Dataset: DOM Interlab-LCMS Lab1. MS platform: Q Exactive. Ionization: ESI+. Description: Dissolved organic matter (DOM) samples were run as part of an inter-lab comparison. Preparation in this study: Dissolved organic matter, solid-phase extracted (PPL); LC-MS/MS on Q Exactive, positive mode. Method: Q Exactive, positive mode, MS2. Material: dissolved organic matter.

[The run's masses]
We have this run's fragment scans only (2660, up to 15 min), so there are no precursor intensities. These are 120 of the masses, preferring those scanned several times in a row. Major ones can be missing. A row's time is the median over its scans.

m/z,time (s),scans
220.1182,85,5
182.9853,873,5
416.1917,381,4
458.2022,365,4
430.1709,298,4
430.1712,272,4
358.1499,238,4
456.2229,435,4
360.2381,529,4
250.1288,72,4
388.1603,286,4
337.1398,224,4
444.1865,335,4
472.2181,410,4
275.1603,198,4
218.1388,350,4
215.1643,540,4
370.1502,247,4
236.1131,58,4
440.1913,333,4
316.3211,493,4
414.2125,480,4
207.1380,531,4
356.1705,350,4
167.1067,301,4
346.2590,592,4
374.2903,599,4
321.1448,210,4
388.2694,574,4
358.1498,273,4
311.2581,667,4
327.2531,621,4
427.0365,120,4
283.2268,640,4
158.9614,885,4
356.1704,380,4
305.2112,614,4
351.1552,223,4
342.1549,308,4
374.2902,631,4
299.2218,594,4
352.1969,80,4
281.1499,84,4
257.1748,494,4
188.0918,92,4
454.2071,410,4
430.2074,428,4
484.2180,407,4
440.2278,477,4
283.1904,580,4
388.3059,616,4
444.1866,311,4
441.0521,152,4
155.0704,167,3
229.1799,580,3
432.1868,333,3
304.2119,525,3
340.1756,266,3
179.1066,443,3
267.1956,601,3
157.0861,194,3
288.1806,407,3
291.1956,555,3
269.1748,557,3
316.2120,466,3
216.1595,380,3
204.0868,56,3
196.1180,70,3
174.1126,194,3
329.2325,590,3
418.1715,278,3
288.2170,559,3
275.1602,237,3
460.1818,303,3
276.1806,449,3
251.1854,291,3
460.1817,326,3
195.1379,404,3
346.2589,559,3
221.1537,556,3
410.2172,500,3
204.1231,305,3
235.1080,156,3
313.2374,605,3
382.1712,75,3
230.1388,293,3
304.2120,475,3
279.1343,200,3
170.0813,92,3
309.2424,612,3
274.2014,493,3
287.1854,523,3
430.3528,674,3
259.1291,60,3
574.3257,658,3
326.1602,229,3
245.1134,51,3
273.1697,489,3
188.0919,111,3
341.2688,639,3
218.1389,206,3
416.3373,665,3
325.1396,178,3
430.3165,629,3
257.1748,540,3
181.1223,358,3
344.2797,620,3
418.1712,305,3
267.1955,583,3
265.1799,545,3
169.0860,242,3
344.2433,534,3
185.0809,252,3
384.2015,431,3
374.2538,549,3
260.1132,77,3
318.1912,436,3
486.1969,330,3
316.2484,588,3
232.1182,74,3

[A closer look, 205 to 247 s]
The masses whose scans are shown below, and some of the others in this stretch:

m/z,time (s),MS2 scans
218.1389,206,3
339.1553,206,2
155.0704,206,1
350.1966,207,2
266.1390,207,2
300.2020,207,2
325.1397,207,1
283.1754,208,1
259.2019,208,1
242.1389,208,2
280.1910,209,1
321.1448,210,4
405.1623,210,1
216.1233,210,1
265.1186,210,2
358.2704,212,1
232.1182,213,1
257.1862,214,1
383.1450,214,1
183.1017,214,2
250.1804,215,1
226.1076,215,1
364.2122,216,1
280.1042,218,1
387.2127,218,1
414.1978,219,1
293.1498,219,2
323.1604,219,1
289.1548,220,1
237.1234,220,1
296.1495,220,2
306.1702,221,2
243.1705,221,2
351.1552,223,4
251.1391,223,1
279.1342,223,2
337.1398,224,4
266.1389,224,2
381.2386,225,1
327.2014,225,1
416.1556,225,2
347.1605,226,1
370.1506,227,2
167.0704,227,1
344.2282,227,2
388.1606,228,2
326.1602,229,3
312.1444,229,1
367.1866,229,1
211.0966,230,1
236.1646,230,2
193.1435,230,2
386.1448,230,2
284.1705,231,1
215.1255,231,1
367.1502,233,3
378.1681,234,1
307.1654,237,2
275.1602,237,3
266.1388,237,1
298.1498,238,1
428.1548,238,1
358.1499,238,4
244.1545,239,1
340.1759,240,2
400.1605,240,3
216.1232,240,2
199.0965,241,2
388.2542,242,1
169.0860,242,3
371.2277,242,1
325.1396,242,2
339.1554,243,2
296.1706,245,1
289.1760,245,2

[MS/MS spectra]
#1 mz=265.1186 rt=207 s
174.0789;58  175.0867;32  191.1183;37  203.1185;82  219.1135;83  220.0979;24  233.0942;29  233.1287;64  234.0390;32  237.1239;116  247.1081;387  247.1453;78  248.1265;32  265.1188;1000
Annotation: Composition C13H17N2O4+; not identified further. (p = 0.99).
Peak formulas, by exact mass: 174.0789: C10H10N2O+•; 175.0867: C10H11N2O+; 191.1183: C11H15N2O+; 203.1185: C12H15N2O+; 219.1135: C12H15N2O2+; 220.0979: C12H14NO3+; 237.1239: C12H17N2O3+; 247.1081: C13H15N2O3+; 265.1188: C13H17N2O4+ precursor

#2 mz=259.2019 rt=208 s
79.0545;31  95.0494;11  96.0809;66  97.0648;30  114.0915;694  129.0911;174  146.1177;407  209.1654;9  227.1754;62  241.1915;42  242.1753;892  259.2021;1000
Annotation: C13H27N2O3+; most likely C13H26N2O3 as [M+H]+. No structure assigned. (p = 0.99). Likely class: Fatty Acyls.
Chance of each structure for C13H26N2O3 [M+H]+: methyl 6-(6-aminohexanoylamino)hexanoate, COC(=O)CCCCCNC(=O)CCCCCN (in silico) 0.21; something else 0.79
Peak formulas, by exact mass: 96.0809: C6H10N+; 114.0915: C6H12NO+; 129.0911: C7H13O2+; 146.1177: C7H16NO2+; 227.1754: C12H23N2O2+; 241.1915: C13H25N2O2+; 242.1753: C13H24NO3+; 259.2021: C13H27N2O3+ precursor

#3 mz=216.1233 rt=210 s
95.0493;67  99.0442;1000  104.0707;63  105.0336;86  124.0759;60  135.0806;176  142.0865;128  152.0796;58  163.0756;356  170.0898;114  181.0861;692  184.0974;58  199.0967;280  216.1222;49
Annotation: Composition C10H18NO4+; not identified further. (p = 1.00).
Peak formulas, by exact mass: 95.0493: C6H7O+; 99.0442: C5H7O2+; 105.0336: C7H5O+; 135.0806: C9H11O+; 163.0756: C10H11O2+; 181.0861: C10H13O3+; 184.0974: C9H14NO3+; 199.0967: C10H15O4+; 216.1222: C10H18NO4+ precursor

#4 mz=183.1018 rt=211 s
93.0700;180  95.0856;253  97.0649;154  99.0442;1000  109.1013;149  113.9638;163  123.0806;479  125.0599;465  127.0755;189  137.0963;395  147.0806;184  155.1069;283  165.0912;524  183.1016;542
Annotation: Composition C10H15O3+; not identified further. (p = 1.00).
Peak formulas, by exact mass: 93.0700: C7H9+; 95.0856: C7H11+; 97.0649: C6H9O+; 99.0442: C5H7O2+; 109.1013: C8H13+; 123.0806: C8H11O+; 125.0599: C7H9O2+; 127.0755: C7H11O2+; 137.0963: C9H13O+; 147.0806: C10H11O+; 155.1069: C9H15O2+; 165.0912: C10H13O2+; 183.1016: C10H15O3+ precursor

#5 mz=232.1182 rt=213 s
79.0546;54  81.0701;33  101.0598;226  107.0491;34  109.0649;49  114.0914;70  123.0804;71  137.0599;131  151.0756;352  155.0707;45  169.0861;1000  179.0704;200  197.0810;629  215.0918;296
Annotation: Composition C10H18NO5+; not identified further. (p = 1.00).
Peak formulas, by exact mass: 79.0546: C6H7+; 101.0598: C5H9O2+; 109.0649: C7H9O+; 123.0804: C8H11O+; 137.0599: C8H9O2+; 151.0756: C9H11O2+; 155.0707: C8H11O3+; 169.0861: C9H13O3+; 179.0704: C10H11O3+; 197.0810: C10H13O4+; 215.0918: C10H15O5+

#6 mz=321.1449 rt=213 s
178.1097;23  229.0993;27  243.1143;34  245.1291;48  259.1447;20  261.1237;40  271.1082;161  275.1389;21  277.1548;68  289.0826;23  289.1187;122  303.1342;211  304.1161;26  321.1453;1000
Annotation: C16H21N2O5+; most likely C16H20N2O5 as [M+H]+. No structure assigned. (p = 0.78).
Peak formulas, by exact mass: 178.1097: C10H14N2O+•; 245.1291: C14H17N2O2+; 259.1447: C15H19N2O2+; 261.1237: C14H17N2O3+; 271.1082: C15H15N2O3+; 275.1389: C15H19N2O3+; 277.1548: C15H21N2O3+; 289.1187: C15H17N2O4+; 303.1342: C16H19N2O4+; 321.1453: C16H21N2O5+ precursor

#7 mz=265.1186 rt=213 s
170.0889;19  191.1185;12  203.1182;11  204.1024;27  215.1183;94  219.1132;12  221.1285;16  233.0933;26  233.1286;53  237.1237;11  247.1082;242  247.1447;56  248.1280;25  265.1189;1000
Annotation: Composition C13H17N2O4+; not identified further. (p = 0.98).
Peak formulas, by exact mass: 191.1185: C11H15N2O+; 203.1182: C12H15N2O+; 204.1024: C12H14NO2+; 219.1132: C12H15N2O2+; 221.1285: C12H17N2O2+; 233.0933: C12H13N2O3+; 237.1237: C12H17N2O3+; 247.1082: C13H15N2O3+; 265.1189: C13H17N2O4+ precursor

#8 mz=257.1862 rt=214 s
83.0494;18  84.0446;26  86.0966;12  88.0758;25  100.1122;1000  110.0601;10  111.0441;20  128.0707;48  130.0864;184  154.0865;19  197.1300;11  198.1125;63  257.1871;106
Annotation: C13H25N2O3+; most likely C13H24N2O3 as [M+H]+. No structure assigned. (p = 0.72).
Chance of each structure for C13H24N2O3 [M+H]+: CCC(C)C(NC)C(=O)N1CCCC1C(=O)OC (in silico) 0.12; something else 0.88
Peak formulas, by exact mass: 100.1122: C6H14N+; 128.0707: C6H10NO2+; 130.0864: C6H12NO2+; 198.1125: C10H16NO3+; 257.1871: C13H25N2O3+ precursor

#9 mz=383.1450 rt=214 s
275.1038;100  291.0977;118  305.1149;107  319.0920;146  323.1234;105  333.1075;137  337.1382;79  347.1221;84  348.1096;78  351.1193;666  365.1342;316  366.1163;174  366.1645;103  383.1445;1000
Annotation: C17H23N2O8+; most likely C17H22N2O8 as [M+H]+. No structure assigned. (p = 0.91).
Peak formulas, by exact mass: 275.1038: C14H15N2O4+; 291.0977: C14H15N2O5+; 319.0920: C15H15N2O6+; 323.1234: C15H19N2O6+; 333.1075: C16H17N2O6+; 351.1193: C16H19N2O7+; 365.1342: C17H21N2O7+; 383.1445: C17H23N2O8+ precursor

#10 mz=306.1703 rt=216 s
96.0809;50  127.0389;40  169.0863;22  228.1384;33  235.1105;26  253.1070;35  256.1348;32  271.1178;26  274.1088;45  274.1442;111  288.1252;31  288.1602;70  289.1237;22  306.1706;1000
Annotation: C17H24NO4+; most likely C17H23NO4 as [M+H]+. No structure assigned. (p = 0.82).
Chance of each structure for C17H23NO4 [M+H]+: COC1CC=C2CCN3CCCC4(O)COC(=O)C=C4C23C1 0.38; COC1CC=C2CCN3CCCC4(CO)OC(=O)C=C4C23C1 0.14; COC1CC23C(=CC1O)CCN2CCCC1=C3CC(=O)OC1 (in silico) 0.04; something else 0.44
Peak formulas, by exact mass: 96.0809: C6H10N+; 127.0389: C6H7O3+; 169.0863: C9H13O3+; 228.1384: C15H18NO+; 274.1442: C16H20NO3+; 288.1602: C17H22NO3+; 306.1706: C17H24NO4+ precursor

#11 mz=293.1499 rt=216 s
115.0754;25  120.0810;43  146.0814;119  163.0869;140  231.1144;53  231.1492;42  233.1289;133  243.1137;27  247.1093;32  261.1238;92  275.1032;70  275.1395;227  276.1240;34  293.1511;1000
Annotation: Best ion formula, uncertain: C15H21N2O4+. (p = 0.89).
Peak formulas, by exact mass: 115.0754: C6H11O2+; 120.0810: C8H10N+; 146.0814: C6H12NO3+; 163.0869: C9H11N2O+; 231.1492: C14H19N2O+; 233.1289: C13H17N2O2+; 243.1137: C14H15N2O2+; 261.1238: C14H17N2O3+; 275.1395: C15H19N2O3+; 276.1240: C15H18NO4+; 293.1511: C15H21N2O4+ precursor

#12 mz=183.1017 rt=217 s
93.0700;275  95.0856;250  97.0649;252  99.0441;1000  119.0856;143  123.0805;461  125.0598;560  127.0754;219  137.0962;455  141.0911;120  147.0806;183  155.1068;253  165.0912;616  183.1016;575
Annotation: Composition C10H15O3+; not identified further. (p = 1.00).
Peak formulas, by exact mass: 93.0700: C7H9+; 95.0856: C7H11+; 97.0649: C6H9O+; 99.0441: C5H7O2+; 119.0856: C9H11+; 123.0805: C8H11O+; 125.0598: C7H9O2+; 127.0754: C7H11O2+; 137.0962: C9H13O+; 141.0911: C8H13O2+; 147.0806: C10H11O+; 155.1068: C9H15O2+; 165.0912: C10H13O2+; 183.1016: C10H15O3+ precursor

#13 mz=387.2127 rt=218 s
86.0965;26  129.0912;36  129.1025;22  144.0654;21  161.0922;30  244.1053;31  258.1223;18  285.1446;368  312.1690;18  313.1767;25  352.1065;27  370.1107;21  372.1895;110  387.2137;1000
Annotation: By mass alone: 161.0922 C6H13N2O3+, 144.0654 C6H10NO3+, 129.1025 C6H13N2O+, 129.0912 C7H13O2+, 86.0965 C5H12N+. Candidate ion formulas, none certain: C18H31N2O7+ 0.37. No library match.

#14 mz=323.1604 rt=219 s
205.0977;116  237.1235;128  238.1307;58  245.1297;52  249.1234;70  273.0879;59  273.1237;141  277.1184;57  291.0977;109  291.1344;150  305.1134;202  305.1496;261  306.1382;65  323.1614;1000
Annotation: Best ion formula, uncertain: C16H23N2O5+. (p = 0.81).
Peak formulas, by exact mass: 205.0977: C11H13N2O2+; 237.1235: C12H17N2O3+; 238.1307: C12H18N2O3+•; 249.1234: C13H17N2O3+; 273.1237: C15H17N2O3+; 277.1184: C14H17N2O4+; 291.1344: C15H19N2O4+; 305.1496: C16H21N2O4+; 323.1614: C16H23N2O5+ precursor

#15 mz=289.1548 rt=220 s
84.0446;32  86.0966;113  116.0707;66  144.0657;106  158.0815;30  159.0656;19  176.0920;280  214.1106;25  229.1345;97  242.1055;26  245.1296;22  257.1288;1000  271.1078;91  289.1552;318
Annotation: Tentatively COC(=O)c1ccc(C)cc1C1=NC(C)(C(C)C)C(=O)N1 (C16H20N2O3, [M+H]+). (p = 0.60).
Chance of each structure for C16H20N2O3 [M+H]+: COC(=O)c1ccc(C)cc1C1=NC(C)(C(C)C)C(=O)N1 0.60; Imazamethabenz methyl (meta), COC(=O)c1cc(C)ccc1C1=NC(C)(C(C)C)C(=O)N1 0.16; Rollipyrrole, C=CC1=C(C)C(=O)NC1(C=C1NC(=O)C(CC)=C1C)OC 0.06; CCC1=C(C)C(=O)NC1=Cc1[nH]c(C)c(C(=O)OC)c1C 0.04; something else 0.14
Peak formulas, by exact mass: 86.0966: C5H12N+; 116.0707: C5H10NO2+; 144.0657: C6H10NO3+; 229.1345: C14H17N2O+; 257.1288: C15H17N2O2+; 289.1552: C16H21N2O3+ precursor

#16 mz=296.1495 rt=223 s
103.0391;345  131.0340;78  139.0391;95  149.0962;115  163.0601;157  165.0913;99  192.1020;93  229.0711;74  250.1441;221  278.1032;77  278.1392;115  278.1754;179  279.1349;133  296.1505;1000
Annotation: C15H22NO5+; most likely C15H21NO5 as [M+H]+. No structure assigned. (p = 0.87).
Peak formulas, by exact mass: 103.0391: C4H7O3+; 131.0340: C5H7O4+; 139.0391: C7H7O3+; 149.0962: C10H13O+; 163.0601: C6H11O5+; 165.0913: C10H13O2+; 192.1020: C11H14NO2+; 250.1441: C14H20NO3+; 278.1392: C15H20NO4+; 296.1505: C15H22NO5+ precursor

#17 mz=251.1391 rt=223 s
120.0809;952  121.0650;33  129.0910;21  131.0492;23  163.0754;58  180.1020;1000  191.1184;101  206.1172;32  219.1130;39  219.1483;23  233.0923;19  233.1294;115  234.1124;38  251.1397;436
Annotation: [M+H]+ of C13H18N2O3; a weak lead is COC(=O)C(Cc1ccccc1)NC(=O)C(C)N or something close to it. (p = 0.63).
Peak formulas, by exact mass: 120.0809: C8H10N+; 163.0754: C10H11O2+; 180.1020: C10H14NO2+; 191.1184: C11H15N2O+; 233.1294: C13H17N2O2+; 251.1397: C13H19N2O3+ precursor

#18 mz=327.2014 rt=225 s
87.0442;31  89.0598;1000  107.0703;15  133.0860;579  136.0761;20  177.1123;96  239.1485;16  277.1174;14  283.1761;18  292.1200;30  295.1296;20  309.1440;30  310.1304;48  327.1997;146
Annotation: [M+H]+ of C14H30O8; a weak lead is heptaethylene glycol, OCCOCCOCCOCCOCCOCCOCCO or something close to it. (p = 0.69).
Chance of each structure for C14H30O8 [M+H]+: heptaethylene glycol, OCCOCCOCCOCCOCCOCCOCCO 0.14; something else 0.86
Peak formulas, by exact mass: 89.0598: C4H9O2+; 133.0860: C6H13O3+; 177.1123: C8H17O4+; 327.1997: C14H31O8+ precursor

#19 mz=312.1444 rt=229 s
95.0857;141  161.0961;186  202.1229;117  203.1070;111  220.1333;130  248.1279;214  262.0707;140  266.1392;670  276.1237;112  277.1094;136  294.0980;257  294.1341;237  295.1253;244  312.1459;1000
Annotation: Tentatively Domoic acid, CC(=CC=CC(C)C(=O)O)C1CNC(C(=O)O)C1CC(=O)O (C15H21NO6, [M+H]+). (p = 0.53).
Chance of each structure for C15H21NO6 [M+H]+: Domoic acid, CC(=CC=CC(C)C(=O)O)C1CNC(C(=O)O)C1CC(=O)O 0.53; something else 0.47
Peak formulas, by exact mass: 95.0857: C7H11+; 161.0961: C11H13O+; 202.1229: C13H16NO+; 203.1070: C13H15O2+; 220.1333: C13H18NO2+; 248.1279: C14H18NO3+; 266.1392: C14H20NO4+; 276.1237: C15H18NO4+; 294.1341: C15H20NO5+; 312.1459: C15H22NO6+ precursor

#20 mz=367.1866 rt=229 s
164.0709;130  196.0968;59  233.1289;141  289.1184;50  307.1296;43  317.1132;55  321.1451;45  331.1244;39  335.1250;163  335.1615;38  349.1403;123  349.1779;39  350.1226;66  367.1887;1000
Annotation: Best ion formula, uncertain: C18H27N2O6+. This ion alone may not settle the call.

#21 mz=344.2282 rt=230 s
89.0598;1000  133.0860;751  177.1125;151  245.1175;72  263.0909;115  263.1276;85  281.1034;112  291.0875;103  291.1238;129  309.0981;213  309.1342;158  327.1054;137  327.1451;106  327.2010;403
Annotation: Appears at about the same time as scan 18, and together they fit one molecule, C14H30O8, as [M+H]+ there and [M+NH4]+ here. Likely heptaethylene glycol, OCCOCCOCCOCCOCCOCCOCCO or a close isomer (C14H30O8, [M+NH4]+). (p = 0.89).
Chance of each structure for C14H30O8 [M+NH4]+: heptaethylene glycol, OCCOCCOCCOCCOCCOCCOCCO 0.14; something else 0.86
Peak formulas, by exact mass: 89.0598: C4H9O2+; 133.0860: C6H13O3+; 177.1125: C8H17O4+; 327.2010: C14H31O8+

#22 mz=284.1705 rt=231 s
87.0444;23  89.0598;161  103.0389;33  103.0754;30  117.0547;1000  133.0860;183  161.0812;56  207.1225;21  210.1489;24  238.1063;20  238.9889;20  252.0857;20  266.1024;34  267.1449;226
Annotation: Tentatively COC(=O)COCCOCCOCCOCCO (C11H22O7, [M+NH4]+). (p = 0.68).
Chance of each structure for C11H22O7 [M+NH4]+: COC(=O)COCCOCCOCCOCCO 0.68; something else 0.32
Peak formulas, by exact mass: 89.0598: C4H9O2+; 117.0547: C5H9O3+; 133.0860: C6H13O3+; 267.1449: C11H23O7+

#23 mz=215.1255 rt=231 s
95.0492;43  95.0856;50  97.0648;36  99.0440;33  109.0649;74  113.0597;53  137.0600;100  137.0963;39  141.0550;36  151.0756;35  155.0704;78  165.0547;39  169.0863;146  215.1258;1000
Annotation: Composition C9H20NaO4+; not identified further. This ion alone may not settle the call.

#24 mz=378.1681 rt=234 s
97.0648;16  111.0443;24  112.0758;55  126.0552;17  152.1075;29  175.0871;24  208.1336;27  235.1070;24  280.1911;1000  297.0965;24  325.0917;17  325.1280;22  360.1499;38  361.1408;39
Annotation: Mass differences fit H3PO4 to 280.1911. By mass alone: 112.0758 C6H10NO+. Formula: undetermined. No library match.

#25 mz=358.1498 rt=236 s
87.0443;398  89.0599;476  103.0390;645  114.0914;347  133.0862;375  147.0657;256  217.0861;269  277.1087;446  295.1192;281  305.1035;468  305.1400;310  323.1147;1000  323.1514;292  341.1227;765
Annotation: Composition C16H24NO8+; not identified further. (p = 1.00).
Peak formulas, by exact mass: 87.0443: C4H7O2+; 89.0599: C4H9O2+; 103.0390: C4H7O3+; 133.0862: C6H13O3+; 147.0657: C6H11O4+; 217.0861: C13H13O3+; 341.1227: C16H21O8+

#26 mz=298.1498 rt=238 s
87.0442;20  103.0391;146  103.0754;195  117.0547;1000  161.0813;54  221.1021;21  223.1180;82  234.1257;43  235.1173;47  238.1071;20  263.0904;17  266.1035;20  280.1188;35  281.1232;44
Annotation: Tentatively COC(=O)COCCOCCOCCOCC(=O)O (C11H20O8, [M+NH4]+). (p = 0.57).
Chance of each structure for C11H20O8 [M+NH4]+: COC(=O)COCCOCCOCCOCC(=O)O 0.57; something else 0.43
Peak formulas, by exact mass: 103.0391: C4H7O3+; 103.0754: C5H11O2+; 117.0547: C5H9O3+; 161.0813: C7H13O4+; 223.1180: C9H19O6+; 235.1173: C10H19O6+; 281.1232: C11H21O8+

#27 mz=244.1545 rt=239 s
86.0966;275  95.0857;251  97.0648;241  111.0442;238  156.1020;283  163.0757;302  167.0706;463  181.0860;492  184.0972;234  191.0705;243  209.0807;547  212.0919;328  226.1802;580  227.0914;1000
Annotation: Best ion formula, uncertain: C12H22NO4+. The call may need more than this one scan. (p = 0.58).
Peak formulas, by exact mass: 95.0857: C7H11+; 97.0648: C6H9O+; 111.0442: C6H7O2+; 156.1020: C8H14NO2+; 163.0757: C10H11O2+; 167.0706: C9H11O3+; 181.0860: C10H13O3+; 184.0972: C9H14NO3+

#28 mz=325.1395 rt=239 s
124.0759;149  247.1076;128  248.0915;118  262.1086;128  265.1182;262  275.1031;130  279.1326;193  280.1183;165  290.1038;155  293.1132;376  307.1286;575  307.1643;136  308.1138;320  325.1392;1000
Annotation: C15H21N2O6+; most likely C15H20N2O6 as [M+H]+. No structure assigned. This scan alone may not settle the call. (p = 0.80).
Peak formulas, by exact mass: 124.0759: C7H10NO+; 247.1076: C13H15N2O3+; 248.0915: C13H14NO4+; 262.1086: C14H16NO4+; 265.1182: C13H17N2O4+; 275.1031: C14H15N2O4+; 280.1183: C14H18NO5+; 293.1132: C14H17N2O5+; 307.1286: C15H19N2O5+; 308.1138: C15H18NO6+; 325.1392: C15H21N2O6+ precursor

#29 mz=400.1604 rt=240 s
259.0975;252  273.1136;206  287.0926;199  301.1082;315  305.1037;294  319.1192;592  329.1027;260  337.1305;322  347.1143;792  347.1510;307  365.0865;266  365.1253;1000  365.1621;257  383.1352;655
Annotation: C18H26NO9+; most likely C18H22O9 as [M+NH4]+. No structure assigned.

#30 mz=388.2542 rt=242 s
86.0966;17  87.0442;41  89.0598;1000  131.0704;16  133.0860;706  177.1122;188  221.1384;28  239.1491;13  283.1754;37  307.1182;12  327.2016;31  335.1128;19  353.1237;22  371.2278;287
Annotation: [M+NH4]+ of C16H34O9: Octaethylene glycol, OCCOCCOCCOCCOCCOCCOCCOCCO. (p = 0.91).
Chance of each structure for C16H34O9 [M+NH4]+: Octaethylene glycol, OCCOCCOCCOCCOCCOCCOCCOCCO 0.91; something else 0.09
Peak formulas, by exact mass: 87.0442: C4H7O2+; 89.0598: C4H9O2+ (piece *CCOCCO); 133.0860: C6H13O3+ (piece *CCOCCOCCO); 177.1122: C8H17O4+ (piece *CCOCCOCCOCCO); 371.2278: C16H35O9+

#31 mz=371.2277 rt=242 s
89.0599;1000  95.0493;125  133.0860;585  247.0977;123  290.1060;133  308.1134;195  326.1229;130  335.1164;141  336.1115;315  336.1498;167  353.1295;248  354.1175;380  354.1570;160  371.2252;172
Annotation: Elutes with scan 30, and together they fit one molecule, C16H34O9, as [M+NH4]+ there and [M+H]+ here. Tentatively Octaethylene glycol, OCCOCCOCCOCCOCCOCCOCCOCCO (C16H34O9, [M+H]+).

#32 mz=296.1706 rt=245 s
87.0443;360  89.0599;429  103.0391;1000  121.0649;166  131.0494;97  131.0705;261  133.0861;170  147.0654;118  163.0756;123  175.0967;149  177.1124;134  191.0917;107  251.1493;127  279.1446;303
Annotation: Tentatively 1,4,7,10,13,16-hexaoxacyclooctadecan-2-one, O=C1COCCOCCOCCOCCOCCO1 (C12H22O7, [M+NH4]+). (p = 0.64).
Chance of each structure for C12H22O7 [M+NH4]+: 1,4,7,10,13,16-hexaoxacyclooctadecan-2-one, O=C1COCCOCCOCCOCCOCCO1 0.64; something else 0.36
Peak formulas, by exact mass: 87.0443: C4H7O2+; 89.0599: C4H9O2+; 103.0391: C4H7O3+; 121.0649: C8H9O+; 131.0494: C9H7O+; 131.0705: C6H11O3+; 133.0861: C6H13O3+; 147.0654: C6H11O4+; 163.0756: C10H11O2+; 175.0967: C8H15O4+; 177.1124: C8H17O4+; 191.0917: C8H15O5+; 251.1493: C11H23O6+; 279.1446: C12H23O7+

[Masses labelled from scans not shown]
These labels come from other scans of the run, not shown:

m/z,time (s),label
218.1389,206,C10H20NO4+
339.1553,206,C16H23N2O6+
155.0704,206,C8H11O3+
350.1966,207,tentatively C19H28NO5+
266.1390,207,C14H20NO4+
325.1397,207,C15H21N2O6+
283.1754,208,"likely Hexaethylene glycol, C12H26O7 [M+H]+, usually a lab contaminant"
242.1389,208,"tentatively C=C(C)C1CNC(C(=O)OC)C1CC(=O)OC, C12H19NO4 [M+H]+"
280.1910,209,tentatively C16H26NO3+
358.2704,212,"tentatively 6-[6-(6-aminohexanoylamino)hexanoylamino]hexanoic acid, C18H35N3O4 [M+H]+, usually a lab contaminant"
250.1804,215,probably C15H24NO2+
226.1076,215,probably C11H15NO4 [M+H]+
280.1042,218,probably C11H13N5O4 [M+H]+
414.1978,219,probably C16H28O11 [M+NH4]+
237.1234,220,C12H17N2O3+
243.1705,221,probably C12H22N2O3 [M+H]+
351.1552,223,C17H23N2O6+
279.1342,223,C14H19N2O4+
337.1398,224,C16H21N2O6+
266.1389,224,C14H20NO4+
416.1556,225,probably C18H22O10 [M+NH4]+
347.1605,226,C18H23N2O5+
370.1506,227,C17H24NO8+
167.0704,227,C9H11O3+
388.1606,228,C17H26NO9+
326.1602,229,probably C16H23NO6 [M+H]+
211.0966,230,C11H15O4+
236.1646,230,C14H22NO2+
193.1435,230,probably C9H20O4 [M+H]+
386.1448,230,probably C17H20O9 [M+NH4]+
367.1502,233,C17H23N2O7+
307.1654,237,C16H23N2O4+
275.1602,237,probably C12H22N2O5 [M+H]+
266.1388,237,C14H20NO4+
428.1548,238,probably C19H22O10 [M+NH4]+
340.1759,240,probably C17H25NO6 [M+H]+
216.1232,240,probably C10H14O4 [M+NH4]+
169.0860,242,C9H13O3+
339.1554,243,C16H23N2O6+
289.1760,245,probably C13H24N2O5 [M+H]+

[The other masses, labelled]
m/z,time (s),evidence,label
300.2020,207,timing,"probably [M+NH4]+ of the molecule that gives 283.1754 (likely Hexaethylene glycol), usually a lab contaminant"
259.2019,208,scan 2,probably C13H26N2O3 [M+H]+
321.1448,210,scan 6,probably C16H20N2O5 [M+H]+
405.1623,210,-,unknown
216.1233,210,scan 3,C10H18NO4+
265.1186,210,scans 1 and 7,C13H17N2O4+
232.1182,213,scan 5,C10H18NO5+
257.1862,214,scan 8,probably C13H24N2O3 [M+H]+
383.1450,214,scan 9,probably C17H22N2O8 [M+H]+
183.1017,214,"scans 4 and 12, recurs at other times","C10H15O3+ (perhaps background, or a peak's tail)"
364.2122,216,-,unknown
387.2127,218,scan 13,unknown
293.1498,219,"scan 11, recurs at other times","tentatively C15H21N2O4+ (perhaps background, or a peak's tail)"
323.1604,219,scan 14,tentatively C16H23N2O5+
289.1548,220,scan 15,"tentatively COC(=O)c1ccc(C)cc1C1=NC(C)(C(C)C)C(=O)N1, C16H20N2O3 [M+H]+"
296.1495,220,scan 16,probably C15H21NO5 [M+H]+
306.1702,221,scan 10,probably C17H23NO4 [M+H]+
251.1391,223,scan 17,"tentatively COC(=O)C(Cc1ccccc1)NC(=O)C(C)N or an isomer, C13H18N2O3 [M+H]+"
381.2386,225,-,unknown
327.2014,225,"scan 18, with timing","probably [M+H]+ of the molecule that gives 344.2282 (likely heptaethylene glycol or an isomer), usually a lab contaminant"
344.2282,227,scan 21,"likely heptaethylene glycol or an isomer, C14H30O8 [M+NH4]+, usually a lab contaminant"
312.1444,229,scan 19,"tentatively Domoic acid, C15H21NO6 [M+H]+"
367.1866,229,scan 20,tentatively C18H27N2O6+
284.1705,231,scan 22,"tentatively COC(=O)COCCOCCOCCOCCO, C11H22O7 [M+NH4]+, usually a lab contaminant"
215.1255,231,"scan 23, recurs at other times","probably C9H20NaO4+ (perhaps background, or a peak's tail)"
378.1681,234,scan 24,unknown
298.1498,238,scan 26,"tentatively COC(=O)COCCOCCOCCOCC(=O)O, C11H20O8 [M+NH4]+, usually a lab contaminant"
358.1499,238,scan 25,C16H24NO8+
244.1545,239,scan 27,tentatively C12H22NO4+
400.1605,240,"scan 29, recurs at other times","probably C18H22O9 [M+NH4]+ (perhaps background, or a peak's tail)"
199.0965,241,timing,probably [M+H]+ of the molecule that gives 216.1232 (C10H14O4)
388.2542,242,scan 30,"Octaethylene glycol, C16H34O9 [M+NH4]+, usually a lab contaminant"
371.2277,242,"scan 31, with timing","probably [M+H]+ of the molecule that gives 388.2542 (Octaethylene glycol), usually a lab contaminant"
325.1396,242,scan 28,probably C15H20N2O6 [M+H]+
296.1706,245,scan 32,"tentatively 1,4,7,10,13,16-hexaoxacyclooctadecan-2-one, C12H22O7 [M+NH4]+, usually a lab contaminant"

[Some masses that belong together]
- At 208 s, 2 masses probably come from one molecule, likely Hexaethylene glycol (C12H26O7), usually a lab contaminant: 283.1754 [M+H]+ and 300.2020 [M+NH4]+.
- At 227 s, 2 masses probably come from one molecule, likely heptaethylene glycol or an isomer (C14H30O8), usually a lab contaminant: 344.2282 [M+NH4]+ and 327.2014 [M+H]+.
- At 240 s, 2 masses probably come from one molecule, C10H14O4: 216.1232 [M+NH4]+ and 199.0965 [M+H]+.
- At 242 s, 2 masses probably come from one molecule, Octaethylene glycol (C16H34O9), usually a lab contaminant: 388.2542 [M+NH4]+ and 371.2277 [M+H]+.